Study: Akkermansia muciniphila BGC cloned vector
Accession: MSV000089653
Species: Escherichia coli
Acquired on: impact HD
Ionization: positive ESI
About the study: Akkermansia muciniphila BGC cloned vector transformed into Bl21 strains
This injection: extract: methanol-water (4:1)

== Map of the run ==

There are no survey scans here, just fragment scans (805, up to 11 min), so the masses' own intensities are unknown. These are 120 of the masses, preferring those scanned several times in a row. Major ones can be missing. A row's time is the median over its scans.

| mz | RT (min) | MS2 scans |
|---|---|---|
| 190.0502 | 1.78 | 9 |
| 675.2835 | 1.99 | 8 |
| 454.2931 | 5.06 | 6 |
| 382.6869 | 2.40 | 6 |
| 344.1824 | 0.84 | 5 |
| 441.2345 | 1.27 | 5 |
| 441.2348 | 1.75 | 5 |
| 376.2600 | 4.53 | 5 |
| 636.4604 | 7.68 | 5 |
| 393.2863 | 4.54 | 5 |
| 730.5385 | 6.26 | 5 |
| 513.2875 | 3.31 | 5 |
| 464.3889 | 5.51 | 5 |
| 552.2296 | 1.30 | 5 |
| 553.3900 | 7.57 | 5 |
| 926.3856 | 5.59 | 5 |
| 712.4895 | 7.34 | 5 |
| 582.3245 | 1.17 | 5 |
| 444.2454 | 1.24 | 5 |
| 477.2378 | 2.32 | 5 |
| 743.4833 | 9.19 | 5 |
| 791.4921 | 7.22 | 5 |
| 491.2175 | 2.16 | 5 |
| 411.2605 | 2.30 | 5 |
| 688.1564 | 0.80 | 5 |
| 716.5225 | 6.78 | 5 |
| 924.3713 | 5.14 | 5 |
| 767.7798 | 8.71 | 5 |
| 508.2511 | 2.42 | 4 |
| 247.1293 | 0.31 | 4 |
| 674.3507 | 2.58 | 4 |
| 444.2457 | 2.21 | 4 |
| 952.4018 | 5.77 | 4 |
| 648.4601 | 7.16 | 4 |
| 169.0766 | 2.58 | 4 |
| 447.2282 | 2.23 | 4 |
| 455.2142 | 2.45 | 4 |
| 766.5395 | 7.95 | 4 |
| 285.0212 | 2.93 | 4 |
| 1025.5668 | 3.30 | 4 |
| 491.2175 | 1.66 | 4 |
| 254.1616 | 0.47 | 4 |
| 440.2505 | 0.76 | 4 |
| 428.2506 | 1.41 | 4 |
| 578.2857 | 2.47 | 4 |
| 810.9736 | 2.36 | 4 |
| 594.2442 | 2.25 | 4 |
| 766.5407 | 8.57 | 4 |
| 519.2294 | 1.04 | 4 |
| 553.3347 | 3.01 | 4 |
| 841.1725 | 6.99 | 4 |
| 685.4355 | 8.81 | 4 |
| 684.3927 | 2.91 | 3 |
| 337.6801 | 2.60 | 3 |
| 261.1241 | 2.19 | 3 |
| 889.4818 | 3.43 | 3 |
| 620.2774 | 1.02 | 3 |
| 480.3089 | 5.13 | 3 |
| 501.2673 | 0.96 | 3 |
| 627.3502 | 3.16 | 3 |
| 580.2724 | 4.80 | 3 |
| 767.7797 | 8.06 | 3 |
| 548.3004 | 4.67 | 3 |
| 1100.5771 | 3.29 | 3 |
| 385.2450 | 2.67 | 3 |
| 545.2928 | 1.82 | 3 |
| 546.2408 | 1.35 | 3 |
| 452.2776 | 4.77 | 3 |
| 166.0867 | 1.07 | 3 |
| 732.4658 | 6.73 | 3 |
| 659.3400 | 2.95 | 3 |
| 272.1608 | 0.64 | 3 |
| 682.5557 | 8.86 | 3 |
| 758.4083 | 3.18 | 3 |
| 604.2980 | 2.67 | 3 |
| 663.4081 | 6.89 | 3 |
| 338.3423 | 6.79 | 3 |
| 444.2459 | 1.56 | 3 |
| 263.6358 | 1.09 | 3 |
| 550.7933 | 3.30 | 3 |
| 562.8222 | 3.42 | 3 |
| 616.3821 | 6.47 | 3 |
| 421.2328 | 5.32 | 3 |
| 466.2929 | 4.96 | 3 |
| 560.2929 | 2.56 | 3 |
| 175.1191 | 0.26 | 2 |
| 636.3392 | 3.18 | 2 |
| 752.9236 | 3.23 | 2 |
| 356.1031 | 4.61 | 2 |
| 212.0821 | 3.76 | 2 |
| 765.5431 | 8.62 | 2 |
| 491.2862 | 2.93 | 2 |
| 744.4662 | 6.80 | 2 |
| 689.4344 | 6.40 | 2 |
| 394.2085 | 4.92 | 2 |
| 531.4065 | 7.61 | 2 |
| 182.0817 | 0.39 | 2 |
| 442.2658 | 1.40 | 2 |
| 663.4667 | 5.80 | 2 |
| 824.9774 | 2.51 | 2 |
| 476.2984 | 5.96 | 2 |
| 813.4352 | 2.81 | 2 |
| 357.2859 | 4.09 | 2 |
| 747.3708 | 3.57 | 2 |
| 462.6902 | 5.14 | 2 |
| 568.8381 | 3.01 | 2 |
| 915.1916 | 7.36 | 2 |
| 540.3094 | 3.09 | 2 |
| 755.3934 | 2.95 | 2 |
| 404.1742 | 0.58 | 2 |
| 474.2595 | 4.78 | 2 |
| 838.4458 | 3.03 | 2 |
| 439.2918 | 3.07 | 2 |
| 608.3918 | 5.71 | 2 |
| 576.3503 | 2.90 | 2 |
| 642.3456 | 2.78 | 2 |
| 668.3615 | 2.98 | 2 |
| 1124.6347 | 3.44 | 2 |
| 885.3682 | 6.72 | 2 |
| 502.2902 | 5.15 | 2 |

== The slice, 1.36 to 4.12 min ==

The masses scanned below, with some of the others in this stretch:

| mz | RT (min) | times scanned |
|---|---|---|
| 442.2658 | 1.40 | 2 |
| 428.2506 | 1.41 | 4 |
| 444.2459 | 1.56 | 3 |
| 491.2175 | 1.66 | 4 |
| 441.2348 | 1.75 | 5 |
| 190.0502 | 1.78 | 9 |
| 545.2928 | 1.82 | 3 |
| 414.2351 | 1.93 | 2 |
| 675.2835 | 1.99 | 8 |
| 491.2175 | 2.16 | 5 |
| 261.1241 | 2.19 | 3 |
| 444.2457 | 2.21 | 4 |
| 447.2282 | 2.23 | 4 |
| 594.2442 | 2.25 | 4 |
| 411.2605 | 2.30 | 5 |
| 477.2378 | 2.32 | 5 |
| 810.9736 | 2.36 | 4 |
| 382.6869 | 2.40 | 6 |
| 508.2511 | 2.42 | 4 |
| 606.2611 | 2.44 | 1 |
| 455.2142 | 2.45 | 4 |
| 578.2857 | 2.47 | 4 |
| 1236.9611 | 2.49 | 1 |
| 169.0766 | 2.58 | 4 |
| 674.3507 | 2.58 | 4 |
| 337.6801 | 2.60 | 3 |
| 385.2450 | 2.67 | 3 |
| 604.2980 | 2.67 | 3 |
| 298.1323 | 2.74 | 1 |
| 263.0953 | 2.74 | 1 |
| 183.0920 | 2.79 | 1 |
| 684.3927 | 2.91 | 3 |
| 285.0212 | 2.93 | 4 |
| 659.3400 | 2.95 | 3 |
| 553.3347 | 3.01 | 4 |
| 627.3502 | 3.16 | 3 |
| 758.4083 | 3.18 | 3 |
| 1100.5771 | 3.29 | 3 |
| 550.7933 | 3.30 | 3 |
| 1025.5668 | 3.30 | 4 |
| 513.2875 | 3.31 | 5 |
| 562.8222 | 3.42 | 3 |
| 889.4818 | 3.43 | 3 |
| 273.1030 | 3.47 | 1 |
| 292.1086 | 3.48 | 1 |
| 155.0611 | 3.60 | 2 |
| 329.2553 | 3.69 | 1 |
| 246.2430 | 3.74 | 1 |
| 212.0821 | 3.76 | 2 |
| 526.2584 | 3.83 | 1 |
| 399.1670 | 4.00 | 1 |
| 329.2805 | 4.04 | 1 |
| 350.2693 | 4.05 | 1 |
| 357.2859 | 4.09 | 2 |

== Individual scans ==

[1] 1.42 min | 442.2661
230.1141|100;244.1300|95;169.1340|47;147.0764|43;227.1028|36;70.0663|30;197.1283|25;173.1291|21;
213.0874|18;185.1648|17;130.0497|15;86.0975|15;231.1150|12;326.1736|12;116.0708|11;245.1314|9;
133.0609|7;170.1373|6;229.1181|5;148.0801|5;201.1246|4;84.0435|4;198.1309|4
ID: Ion C20H36N5O6+, likely [M+H]+ of C20H35N5O6; structure open.
Chance of each structure for C20H35N5O6 [M+H]+:
- CCC(C)C(N)C(=O)NC(C(=O)N1CCCC1C(=O)NC(CC(N)=O)C(=O)O)C(C)C (in silico) 8%
- CC(C)CC(N)C(=O)NC(C(=O)N1CCCC1C(=O)NC(CC(N)=O)C(=O)O)C(C)C (in silico) 4%
- something else 88%
Assigned peaks:
- 244.1300 C10H18N3O4+
- 230.1141 C9H16N3O4+
- 229.1181 C10H17N2O4+
- 227.1028 C10H15N2O4+
- 213.0874 C9H13N2O4+
- 201.1246 C9H17N2O3+
- 197.1283 C10H17N2O2+
- 185.1648 C10H21N2O+
- 173.1291 C8H17N2O2+
- 169.1340 C9H17N2O+
- 147.0764 C5H11N2O3+
- 133.0609 C4H9N2O3+
- 130.0497 C5H8NO3+
- 116.0708 C5H10NO2+
- 86.0975 C5H12N+

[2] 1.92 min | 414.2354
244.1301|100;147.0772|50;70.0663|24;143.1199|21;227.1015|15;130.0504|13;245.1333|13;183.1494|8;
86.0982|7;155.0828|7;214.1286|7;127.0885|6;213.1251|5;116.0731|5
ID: Ion C18H32N5O6+, likely [M+H]+ of C18H31N5O6; structure open. Class: Polypeptides. A better scan would help confirm this.
Assigned peaks:
- 244.1301 C10H18N3O4+
- 227.1015 C8H13N5O3+•
- 183.1494 C10H19N2O+
- 155.0828 C7H11N2O2+
- 147.0772 C5H11N2O3+
- 130.0504 C5H8NO3+

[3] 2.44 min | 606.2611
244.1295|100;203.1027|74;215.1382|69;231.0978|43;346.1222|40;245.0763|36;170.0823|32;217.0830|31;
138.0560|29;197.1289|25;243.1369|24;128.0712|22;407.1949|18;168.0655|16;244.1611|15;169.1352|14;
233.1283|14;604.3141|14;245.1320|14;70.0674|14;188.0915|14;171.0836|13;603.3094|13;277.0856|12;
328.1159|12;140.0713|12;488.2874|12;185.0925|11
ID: Ion C24H40N5O13+, likely [M+H]+ of C24H39N5O13; structure open.
Assigned peaks:
- 488.2874 C22H40N4O8+•
- 346.1222 C8H20N5O10+
- 277.0856 C18H13O3+
- 244.1295 C10H18N3O4+
- 243.1369 C14H17N3O+•
- 233.1283 C13H17N2O2+
- 231.0978 C9H15N2O5+
- 217.0830 C8H13N2O5+
- 203.1027 C8H15N2O4+
- 197.1289 C10H17N2O2+
- 188.0915 C8H14NO4+
- 185.0925 C8H13N2O3+
- 170.0823 C8H12NO3+
- 168.0655 C8H10NO3+
- 140.0713 C7H10NO2+
- 138.0560 C7H8NO2+
- 128.0712 C6H10NO2+

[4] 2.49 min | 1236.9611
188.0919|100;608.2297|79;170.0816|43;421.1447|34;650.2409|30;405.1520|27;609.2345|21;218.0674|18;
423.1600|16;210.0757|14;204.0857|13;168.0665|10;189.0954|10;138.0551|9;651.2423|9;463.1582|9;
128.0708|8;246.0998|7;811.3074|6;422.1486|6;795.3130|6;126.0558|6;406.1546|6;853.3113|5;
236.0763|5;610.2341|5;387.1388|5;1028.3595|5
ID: By mass alone: 170.0816 C8H12NO3+, 168.0665 C8H10NO3+, 128.0708 C6H10NO2+, 126.0558 C6H8NO2+.

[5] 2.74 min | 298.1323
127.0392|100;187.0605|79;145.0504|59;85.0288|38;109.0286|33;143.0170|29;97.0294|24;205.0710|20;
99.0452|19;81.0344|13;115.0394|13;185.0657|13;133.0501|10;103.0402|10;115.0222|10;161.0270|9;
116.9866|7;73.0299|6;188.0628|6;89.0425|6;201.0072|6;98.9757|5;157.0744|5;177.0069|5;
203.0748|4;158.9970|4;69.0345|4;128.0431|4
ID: Ion C11H24NO6S+, likely [M+NH4]+ of C11H20O6S; structure open. Class: Organooxygen compounds.
Assigned peaks:
- 205.0710 C8H13O6+
- 203.0748 C9H15O3S+
- 187.0605 C8H11O5+
- 161.0270 C6H9O3S+
- 158.9970 C2H7O6S+
- 145.0504 C6H9O4+
- 143.0170 C6H7O2S+
- 133.0501 C5H9O4+
- 127.0392 C6H7O3+
- 115.0394 C5H7O3+
- 115.0222 C5H7OS+
- 109.0286 C6H5O2+
- 103.0402 C4H7O3+
- 99.0452 C5H7O2+
- 98.9757 H3O4S+
- 97.0294 C5H5O2+
- 89.0425 C4H9S+
- 85.0288 C4H5O2+
- 81.0344 C5H5O+
- 69.0345 C4H5O+

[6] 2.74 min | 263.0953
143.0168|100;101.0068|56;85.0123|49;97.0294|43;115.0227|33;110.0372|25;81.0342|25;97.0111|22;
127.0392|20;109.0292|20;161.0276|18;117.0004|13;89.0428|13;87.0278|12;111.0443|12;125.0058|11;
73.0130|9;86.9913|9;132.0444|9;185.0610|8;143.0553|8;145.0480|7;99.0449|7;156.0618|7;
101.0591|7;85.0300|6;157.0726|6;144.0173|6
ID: Composition C11H19O5S+; not identified further.
Chance of each structure for C11H18O5S [M+H]+:
- CC(=O)OCC1OC(OC(C)C)C(O)C2SC12 13%
- something else 87%
Assigned peaks:
- 161.0276 C6H9O3S+
- 143.0168 C6H7O2S+
- 127.0392 C6H7O3+
- 125.0058 C6H5OS+
- 117.0004 C4H5O2S+
- 111.0443 C6H7O2+
- 110.0372 C6H6O2+•
- 109.0292 C6H5O2+
- 101.0591 C5H9O2+
- 99.0449 C5H7O2+
- 97.0294 C5H5O2+
- 97.0111 C5H5S+
- 89.0428 C4H9S+
- 81.0342 C5H5O+

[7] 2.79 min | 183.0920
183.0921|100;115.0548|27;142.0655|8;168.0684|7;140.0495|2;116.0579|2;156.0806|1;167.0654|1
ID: Best structure, with high confidence: Harman, Cc1nccc2c1[nH]c1ccccc12 (C12H10N2, [M+H]+). Class: Harmala alkaloids.
Chance of each structure for C12H10N2 [M+H]+:
- Harman, Cc1nccc2c1[nH]c1ccccc12 93%
- something else 7%
Assigned peaks:
- 183.0921 precursor
- 168.0684 C11H8N2+•
- 156.0806 C11H10N+
- 142.0655 C10H8N+
- 140.0495 C10H6N+
- 115.0548 C9H7+

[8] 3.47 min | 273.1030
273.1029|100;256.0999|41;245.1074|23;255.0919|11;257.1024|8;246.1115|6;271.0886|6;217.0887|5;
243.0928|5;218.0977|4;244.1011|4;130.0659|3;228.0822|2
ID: Ion C18H13N2O+, likely [M+H]+ of C18H12N2O; structure open.
Chance of each structure for C18H12N2O [M+H]+:
- 5,7-dihydroindolo[2,3-b]carbazol-6-ol, Oc1c2[nH]c3ccccc3c2cc2c1[nH]c1ccccc12 34%
- 3-(quinolin-4-ylmethylidene)-1H-indol-2-one, O=C1Nc2ccccc2C1=Cc1ccnc2ccccc12 8%
- something else 58%
Assigned peaks:
- 273.1029 precursor
- 256.0999 C18H12N2+•
- 255.0919 C18H11N2+
- 245.1074 C17H13N2+
- 243.0928 C17H11N2+
- 228.0822 C17H10N+
- 218.0977 C16H12N+
- 217.0887 C16H11N+•
- 130.0659 C9H8N+

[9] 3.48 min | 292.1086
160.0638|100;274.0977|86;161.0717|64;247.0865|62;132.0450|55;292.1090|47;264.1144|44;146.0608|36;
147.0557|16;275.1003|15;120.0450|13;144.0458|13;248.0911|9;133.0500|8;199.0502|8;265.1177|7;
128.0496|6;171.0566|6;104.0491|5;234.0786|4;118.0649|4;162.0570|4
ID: Ion C17H14N3O2+, likely [M+H]+ of C17H13N3O2; structure open. Class: Diazanaphthalenes.
Chance of each structure for C17H13N3O2 [M+H]+:
- O=C1Nc2ccccc2C1Cc1nc2ccccc2c(=O)[nH]1 (in silico) 16%
- O=c1c2ccccc2nc2n1C1Nc3ccccc3C1(O)C2 5%
- something else 79%
Assigned peaks:
- 292.1090 precursor
- 274.0977 C17H12N3O+
- 264.1144 C16H14N3O+
- 247.0865 C16H11N2O+
- 199.0502 C11H7N2O2+
- 171.0566 C10H7N2O+
- 161.0717 C9H9N2O+
- 160.0638 C9H8N2O+•
- 147.0557 C8H7N2O+
- 146.0608 C9H8NO+
- 132.0450 C8H6NO+
- 128.0496 C9H6N+
- 120.0450 C7H6NO+
- 118.0649 C8H8N+
- 104.0491 C7H6N+

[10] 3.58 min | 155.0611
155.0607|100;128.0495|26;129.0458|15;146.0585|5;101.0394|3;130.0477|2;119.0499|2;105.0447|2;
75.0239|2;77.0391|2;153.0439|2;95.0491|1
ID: Ion C10H7N2+, likely [M+H]+ of C10H6N2; structure open.
Assigned peaks:
- 155.0607 precursor
- 129.0458 C8H5N2+
- 128.0495 C9H6N+
- 105.0447 C6H5N2+
- 101.0394 C8H5+
- 77.0391 C6H5+

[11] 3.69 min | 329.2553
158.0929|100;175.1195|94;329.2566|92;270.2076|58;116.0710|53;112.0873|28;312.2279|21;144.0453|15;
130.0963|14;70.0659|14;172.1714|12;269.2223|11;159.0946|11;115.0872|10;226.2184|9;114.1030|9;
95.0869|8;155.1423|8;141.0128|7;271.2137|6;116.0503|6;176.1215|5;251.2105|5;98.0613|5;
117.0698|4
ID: Neutral formula C16H32N4O3 ([M+H]+); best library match C10:0 N-Acyl Arginine, SMILES CCCCCCCCCC(=O)NC(CCCN=C(N)N)C(=O)O.
Assigned peaks:
- 329.2566 precursor
- 312.2279 C16H30N3O3+
- 270.2076 C15H28NO3+ (piece *CCCC(NC(=O)CCCCCCCCC)C(=O)O)
- 269.2223 C15H29N2O2+
- 175.1195 C6H15N4O2+ (piece *NC(CCCN=C(N)N)C(=O)O)
- 158.0929 C6H12N3O2+ (piece *C(CCCN=C(N)N)C(=O)O)
- 117.0698 C9H9+
- 116.0710 C5H10NO2+
- 115.0872 C5H11N2O+
- 114.1030 C5H12N3+
- 112.0873 C5H10N3+

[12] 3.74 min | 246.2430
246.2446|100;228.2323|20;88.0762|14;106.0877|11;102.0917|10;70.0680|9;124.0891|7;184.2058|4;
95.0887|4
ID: Composition C14H32NO2+; not identified further.
Assigned peaks:
- 246.2446 precursor
- 228.2323 C14H30NO+
- 184.2058 C12H26N+

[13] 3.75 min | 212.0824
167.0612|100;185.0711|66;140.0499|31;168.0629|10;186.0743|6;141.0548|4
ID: Ion C12H10N3O+, likely [M+H]+ of C12H9N3O; structure open.
Chance of each structure for C12H9N3O [M+H]+:
- 9H-Pyrido[3,4-b]indole-1-carboxamide, NC(=O)c1nccc2c1[nH]c1ccccc12 32%
- 9H-pyrido[3,4-b]indole-3-carboxamide, NC(=O)c1cc2c(cn1)[nH]c1ccccc12 11%
- 1H-indeno[1,2-b]pyrazine-2-carboxamide, NC(=O)c1cnc2c3ccccc3cc-2[nH]1 5%
- something else 52%
Assigned peaks:
- 185.0711 C11H9N2O+
- 167.0612 C11H7N2+
- 140.0499 C10H6N+

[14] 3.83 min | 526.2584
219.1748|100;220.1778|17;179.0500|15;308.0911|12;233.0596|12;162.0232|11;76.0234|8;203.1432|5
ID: Ion C25H40N3O7S+, likely [M+H]+ of C25H39N3O7S; structure open. Class: Carboxylic acids and derivatives.
Assigned peaks:
- 308.0911 C10H18N3O6S+
- 219.1748 C15H23O+
- 203.1432 C14H19O+
- 179.0500 C13H7O+
- 162.0232 C5H8NO3S+

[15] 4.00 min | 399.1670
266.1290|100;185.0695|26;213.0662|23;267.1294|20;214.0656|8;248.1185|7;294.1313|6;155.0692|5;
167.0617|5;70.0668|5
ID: Ion C20H23N4O5+, likely [M+H]+ of C20H22N4O5; structure open.
Chance of each structure for C20H22N4O5 [M+H]+:
- CC(C)C(NC(=O)c1cc2c(cn1)[nH]c1ccccc12)C(=O)NC(CO)C(=O)O (in silico) 21%
- something else 79%
Assigned peaks:
- 266.1290 C16H16N3O+
- 248.1185 C16H14N3+
- 213.0662 C12H9N2O2+
- 185.0695 C8H11NO4+•
- 167.0617 C11H7N2+

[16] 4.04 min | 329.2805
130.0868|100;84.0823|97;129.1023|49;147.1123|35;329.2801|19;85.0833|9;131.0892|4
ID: [M+H]+, C18H36N2O3, CCCCCCCCCCCC(=O)NC(CCCCN)C(=O)O, Lys-C12:0 [level 2] The spectrum does not place double bonds or branches. (Organic acids and derivatives / Carboxylic acids and derivatives).
Assigned peaks:
- 329.2801 precursor
- 147.1123 C6H15N2O2+
- 130.0868 C6H12NO2+
- 129.1023 C6H13N2O+

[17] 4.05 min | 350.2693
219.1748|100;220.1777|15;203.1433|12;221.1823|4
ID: Composition C21H36NO3+; not identified further. Class: Carboxylic acids and derivatives.
Assigned peaks:
- 219.1748 C15H23O+
- 203.1433 C14H19O+

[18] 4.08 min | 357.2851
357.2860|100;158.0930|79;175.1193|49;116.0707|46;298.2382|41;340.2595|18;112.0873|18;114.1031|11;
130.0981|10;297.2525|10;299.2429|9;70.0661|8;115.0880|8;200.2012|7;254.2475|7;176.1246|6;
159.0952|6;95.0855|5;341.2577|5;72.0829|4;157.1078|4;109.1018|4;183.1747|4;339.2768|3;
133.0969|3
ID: Arg-C12:0, C18H36N4O3, [M+H]+, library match (level 2). SMILES CCCCCCCCCCCC(=O)NC(CCCN=C(N)N)C(=O)O Branching and double-bond position are not determined by this spectrum.
Assigned peaks:
- 357.2860 precursor
- 340.2595 C18H34N3O3+
- 339.2768 C18H35N4O2+
- 298.2382 C17H32NO3+
- 254.2475 C16H32NO+
- 200.2012 C12H26NO+
- 183.1747 C12H23O+
- 175.1193 C6H15N4O2+
- 158.0930 C6H12N3O2+
- 157.1078 C6H13N4O+
- 133.0969 C5H13N2O2+
- 130.0981 C5H12N3O+
- 116.0707 C5H10NO2+
- 114.1031 C5H12N3+
- 112.0873 C5H10N3+
- 109.1018 C8H13+
- 95.0855 C7H11+

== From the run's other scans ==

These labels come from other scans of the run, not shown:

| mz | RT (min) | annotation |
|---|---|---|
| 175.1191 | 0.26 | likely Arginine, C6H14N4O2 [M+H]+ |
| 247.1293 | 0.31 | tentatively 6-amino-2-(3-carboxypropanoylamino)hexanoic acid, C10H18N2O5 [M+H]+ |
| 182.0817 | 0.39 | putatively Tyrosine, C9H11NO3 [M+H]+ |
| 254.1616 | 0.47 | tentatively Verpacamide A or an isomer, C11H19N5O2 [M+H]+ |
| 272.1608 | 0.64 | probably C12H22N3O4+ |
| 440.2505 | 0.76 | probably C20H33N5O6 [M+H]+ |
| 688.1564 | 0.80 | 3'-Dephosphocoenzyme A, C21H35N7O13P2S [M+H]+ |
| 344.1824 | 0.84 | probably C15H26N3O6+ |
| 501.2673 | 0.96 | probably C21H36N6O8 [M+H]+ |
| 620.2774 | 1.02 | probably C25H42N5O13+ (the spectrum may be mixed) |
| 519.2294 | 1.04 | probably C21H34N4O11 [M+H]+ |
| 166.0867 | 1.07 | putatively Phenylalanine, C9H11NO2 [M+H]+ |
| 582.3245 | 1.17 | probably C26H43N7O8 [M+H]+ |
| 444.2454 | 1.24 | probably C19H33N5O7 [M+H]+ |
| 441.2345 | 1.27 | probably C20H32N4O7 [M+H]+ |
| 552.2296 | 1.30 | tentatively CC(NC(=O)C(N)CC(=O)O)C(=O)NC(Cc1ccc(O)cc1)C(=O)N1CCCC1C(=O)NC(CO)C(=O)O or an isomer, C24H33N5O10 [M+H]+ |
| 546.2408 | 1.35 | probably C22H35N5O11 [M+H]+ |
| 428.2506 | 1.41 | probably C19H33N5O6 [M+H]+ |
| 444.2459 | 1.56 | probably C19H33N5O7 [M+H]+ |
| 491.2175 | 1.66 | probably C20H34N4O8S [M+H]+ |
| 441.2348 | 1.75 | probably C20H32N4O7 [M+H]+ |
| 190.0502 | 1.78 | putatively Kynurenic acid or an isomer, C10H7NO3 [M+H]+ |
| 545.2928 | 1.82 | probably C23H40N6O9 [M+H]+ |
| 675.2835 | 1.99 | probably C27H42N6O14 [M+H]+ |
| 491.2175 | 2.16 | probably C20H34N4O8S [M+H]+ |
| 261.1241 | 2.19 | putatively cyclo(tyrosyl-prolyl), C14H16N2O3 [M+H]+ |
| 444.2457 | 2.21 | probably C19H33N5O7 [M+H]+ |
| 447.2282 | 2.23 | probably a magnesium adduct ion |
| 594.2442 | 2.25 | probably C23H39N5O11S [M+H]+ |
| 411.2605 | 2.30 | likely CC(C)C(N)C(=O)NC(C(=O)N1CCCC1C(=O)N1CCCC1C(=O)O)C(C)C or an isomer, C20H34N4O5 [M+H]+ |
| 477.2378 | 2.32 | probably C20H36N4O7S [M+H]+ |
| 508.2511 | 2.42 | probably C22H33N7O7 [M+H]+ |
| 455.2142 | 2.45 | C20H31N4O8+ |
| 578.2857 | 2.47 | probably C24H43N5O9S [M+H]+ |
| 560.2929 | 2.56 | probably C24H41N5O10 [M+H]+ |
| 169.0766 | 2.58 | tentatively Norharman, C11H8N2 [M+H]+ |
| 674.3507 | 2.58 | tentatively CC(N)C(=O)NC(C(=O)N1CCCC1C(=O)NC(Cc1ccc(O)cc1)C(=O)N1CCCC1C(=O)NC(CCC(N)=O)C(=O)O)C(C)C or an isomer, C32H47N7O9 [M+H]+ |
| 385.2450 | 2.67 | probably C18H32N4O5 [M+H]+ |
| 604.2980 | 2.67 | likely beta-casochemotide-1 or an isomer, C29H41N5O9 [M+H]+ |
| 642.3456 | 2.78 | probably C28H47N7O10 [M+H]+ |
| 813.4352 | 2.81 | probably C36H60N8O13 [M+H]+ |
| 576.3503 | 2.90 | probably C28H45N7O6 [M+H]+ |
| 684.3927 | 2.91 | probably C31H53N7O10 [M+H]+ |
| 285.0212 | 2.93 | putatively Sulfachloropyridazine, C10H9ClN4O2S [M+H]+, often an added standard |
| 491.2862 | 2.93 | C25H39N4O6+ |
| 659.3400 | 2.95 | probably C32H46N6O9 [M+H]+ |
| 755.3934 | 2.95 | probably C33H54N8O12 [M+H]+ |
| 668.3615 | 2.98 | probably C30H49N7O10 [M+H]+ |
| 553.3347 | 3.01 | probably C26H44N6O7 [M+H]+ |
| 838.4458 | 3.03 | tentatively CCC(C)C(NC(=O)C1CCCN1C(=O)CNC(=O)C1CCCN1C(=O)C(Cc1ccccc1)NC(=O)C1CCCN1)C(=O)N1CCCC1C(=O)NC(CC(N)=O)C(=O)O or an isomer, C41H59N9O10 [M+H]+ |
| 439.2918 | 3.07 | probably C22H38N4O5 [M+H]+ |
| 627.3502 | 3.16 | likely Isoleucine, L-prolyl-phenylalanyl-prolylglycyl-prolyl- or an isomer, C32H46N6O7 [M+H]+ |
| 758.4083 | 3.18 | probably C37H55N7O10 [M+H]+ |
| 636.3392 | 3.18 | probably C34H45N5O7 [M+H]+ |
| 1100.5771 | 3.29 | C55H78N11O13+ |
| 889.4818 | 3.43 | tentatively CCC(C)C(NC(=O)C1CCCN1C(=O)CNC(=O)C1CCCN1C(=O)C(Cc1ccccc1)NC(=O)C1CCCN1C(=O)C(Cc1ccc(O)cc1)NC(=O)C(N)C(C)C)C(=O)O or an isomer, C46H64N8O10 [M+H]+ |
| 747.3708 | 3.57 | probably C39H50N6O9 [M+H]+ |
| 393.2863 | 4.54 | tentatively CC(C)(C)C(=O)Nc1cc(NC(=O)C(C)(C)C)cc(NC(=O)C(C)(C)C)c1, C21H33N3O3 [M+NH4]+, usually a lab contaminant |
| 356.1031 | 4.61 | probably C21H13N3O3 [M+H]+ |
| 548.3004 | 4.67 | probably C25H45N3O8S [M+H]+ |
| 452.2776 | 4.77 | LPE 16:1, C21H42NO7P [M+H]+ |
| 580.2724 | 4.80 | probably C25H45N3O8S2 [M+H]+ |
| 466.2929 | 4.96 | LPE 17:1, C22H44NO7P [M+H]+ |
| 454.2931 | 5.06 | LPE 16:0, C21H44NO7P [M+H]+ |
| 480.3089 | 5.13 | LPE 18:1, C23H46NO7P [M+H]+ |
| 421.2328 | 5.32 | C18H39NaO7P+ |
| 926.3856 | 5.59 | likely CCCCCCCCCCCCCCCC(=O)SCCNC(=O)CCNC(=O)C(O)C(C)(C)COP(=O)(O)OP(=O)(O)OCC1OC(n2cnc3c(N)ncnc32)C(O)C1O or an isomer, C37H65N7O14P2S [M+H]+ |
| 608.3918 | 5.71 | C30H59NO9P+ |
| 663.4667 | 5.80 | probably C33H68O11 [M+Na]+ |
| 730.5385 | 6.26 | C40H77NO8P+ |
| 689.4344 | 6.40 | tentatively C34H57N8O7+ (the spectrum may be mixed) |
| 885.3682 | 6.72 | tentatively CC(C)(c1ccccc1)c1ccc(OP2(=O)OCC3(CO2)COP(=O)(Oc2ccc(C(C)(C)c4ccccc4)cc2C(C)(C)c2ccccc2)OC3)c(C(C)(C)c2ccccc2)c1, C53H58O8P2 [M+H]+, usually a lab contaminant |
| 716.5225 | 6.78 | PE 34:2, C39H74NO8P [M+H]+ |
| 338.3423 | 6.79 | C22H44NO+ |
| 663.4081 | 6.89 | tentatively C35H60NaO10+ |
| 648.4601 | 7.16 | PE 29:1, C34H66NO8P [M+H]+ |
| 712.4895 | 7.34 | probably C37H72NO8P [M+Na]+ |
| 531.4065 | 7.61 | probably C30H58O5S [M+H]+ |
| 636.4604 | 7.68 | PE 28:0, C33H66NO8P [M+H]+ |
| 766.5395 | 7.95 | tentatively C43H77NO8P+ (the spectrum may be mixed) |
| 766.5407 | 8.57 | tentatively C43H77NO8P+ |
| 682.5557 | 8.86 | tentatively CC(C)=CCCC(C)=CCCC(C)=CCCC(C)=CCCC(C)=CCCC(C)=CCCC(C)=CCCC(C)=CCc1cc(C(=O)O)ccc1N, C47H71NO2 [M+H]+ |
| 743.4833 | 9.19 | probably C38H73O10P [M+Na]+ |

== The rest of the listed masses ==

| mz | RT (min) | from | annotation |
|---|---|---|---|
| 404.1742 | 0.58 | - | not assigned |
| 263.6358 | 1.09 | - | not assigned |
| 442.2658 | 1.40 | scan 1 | probably C20H35N5O6 [M+H]+ |
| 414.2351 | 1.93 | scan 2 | probably C18H31N5O6 [M+H]+ |
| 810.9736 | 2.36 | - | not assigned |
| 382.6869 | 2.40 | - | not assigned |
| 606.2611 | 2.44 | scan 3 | probably C24H39N5O13 [M+H]+ |
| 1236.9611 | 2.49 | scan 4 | not assigned |
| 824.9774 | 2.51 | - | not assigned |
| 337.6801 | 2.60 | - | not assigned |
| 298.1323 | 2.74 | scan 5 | probably C11H20O6S [M+NH4]+ |
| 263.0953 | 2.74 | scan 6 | C11H19O5S+ |
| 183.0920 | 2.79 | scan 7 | Harman, C12H10N2 [M+H]+ |
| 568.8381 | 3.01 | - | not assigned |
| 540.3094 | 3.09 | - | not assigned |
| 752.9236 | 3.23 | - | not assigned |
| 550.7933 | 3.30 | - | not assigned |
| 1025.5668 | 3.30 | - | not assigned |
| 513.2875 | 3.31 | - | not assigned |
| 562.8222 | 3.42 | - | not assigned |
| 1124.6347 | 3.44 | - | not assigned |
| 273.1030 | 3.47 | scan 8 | probably C18H12N2O [M+H]+ |
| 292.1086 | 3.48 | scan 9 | probably C17H13N3O2 [M+H]+ |
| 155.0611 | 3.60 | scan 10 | probably C10H6N2 [M+H]+ |
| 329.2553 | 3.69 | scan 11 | putatively C10:0 N-Acyl Arginine, C16H32N4O3 [M+H]+ |
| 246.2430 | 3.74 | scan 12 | C14H32NO2+ |
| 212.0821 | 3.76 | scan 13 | probably C12H9N3O [M+H]+ |
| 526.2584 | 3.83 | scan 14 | probably C25H39N3O7S [M+H]+ |
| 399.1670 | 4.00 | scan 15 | probably C20H22N4O5 [M+H]+ |
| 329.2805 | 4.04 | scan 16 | putatively Lys-C12:0 or an isomer, C18H36N2O3 [M+H]+ |
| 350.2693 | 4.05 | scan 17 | C21H36NO3+ |
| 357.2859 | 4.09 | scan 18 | putatively Arg-C12:0 or an isomer, C18H36N4O3 [M+H]+ |
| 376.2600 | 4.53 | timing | probably [M+H]+ of the molecule that gives 393.2863 (C21H33N3O3), usually a lab contaminant |
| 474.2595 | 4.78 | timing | probably [M+Na]+ of the molecule that gives 452.2776 (LPE 16:1) |
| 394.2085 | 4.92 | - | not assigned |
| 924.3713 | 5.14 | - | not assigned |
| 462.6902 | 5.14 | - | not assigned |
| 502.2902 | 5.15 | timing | probably [M+Na]+ of the molecule that gives 480.3089 (LPE 18:1) |
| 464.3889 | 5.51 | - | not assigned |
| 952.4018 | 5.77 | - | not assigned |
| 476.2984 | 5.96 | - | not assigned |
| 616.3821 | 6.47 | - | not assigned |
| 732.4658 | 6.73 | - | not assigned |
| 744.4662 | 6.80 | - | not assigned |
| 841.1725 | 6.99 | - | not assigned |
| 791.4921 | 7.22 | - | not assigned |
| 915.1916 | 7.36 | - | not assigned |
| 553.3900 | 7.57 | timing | probably [M+Na]+ of the molecule that gives 531.4065 (C30H58O5S) |
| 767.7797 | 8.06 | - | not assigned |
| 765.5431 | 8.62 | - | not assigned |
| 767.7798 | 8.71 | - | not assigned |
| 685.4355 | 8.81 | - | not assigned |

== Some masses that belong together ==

- At 4.54 min, 2 masses probably come from one molecule, tentatively CC(C)(C)C(=O)Nc1cc(NC(=O)C(C)(C)C)cc(NC(=O)C(C)(C)C)c1 (C21H33N3O3), usually a lab contaminant: 393.2863 [M+NH4]+ and 376.2600 [M+H]+.
- At 4.77 min, 2 masses probably come from one molecule, LPE 16:1 (C21H42NO7P): 452.2776 [M+H]+ and 474.2595 [M+Na]+.
- At 5.13 min, 2 masses probably come from one molecule, LPE 18:1 (C23H46NO7P): 480.3089 [M+H]+ and 502.2902 [M+Na]+.
- At 7.61 min, 2 masses probably come from one molecule, C30H58O5S: 531.4065 [M+H]+ and 553.3900 [M+Na]+.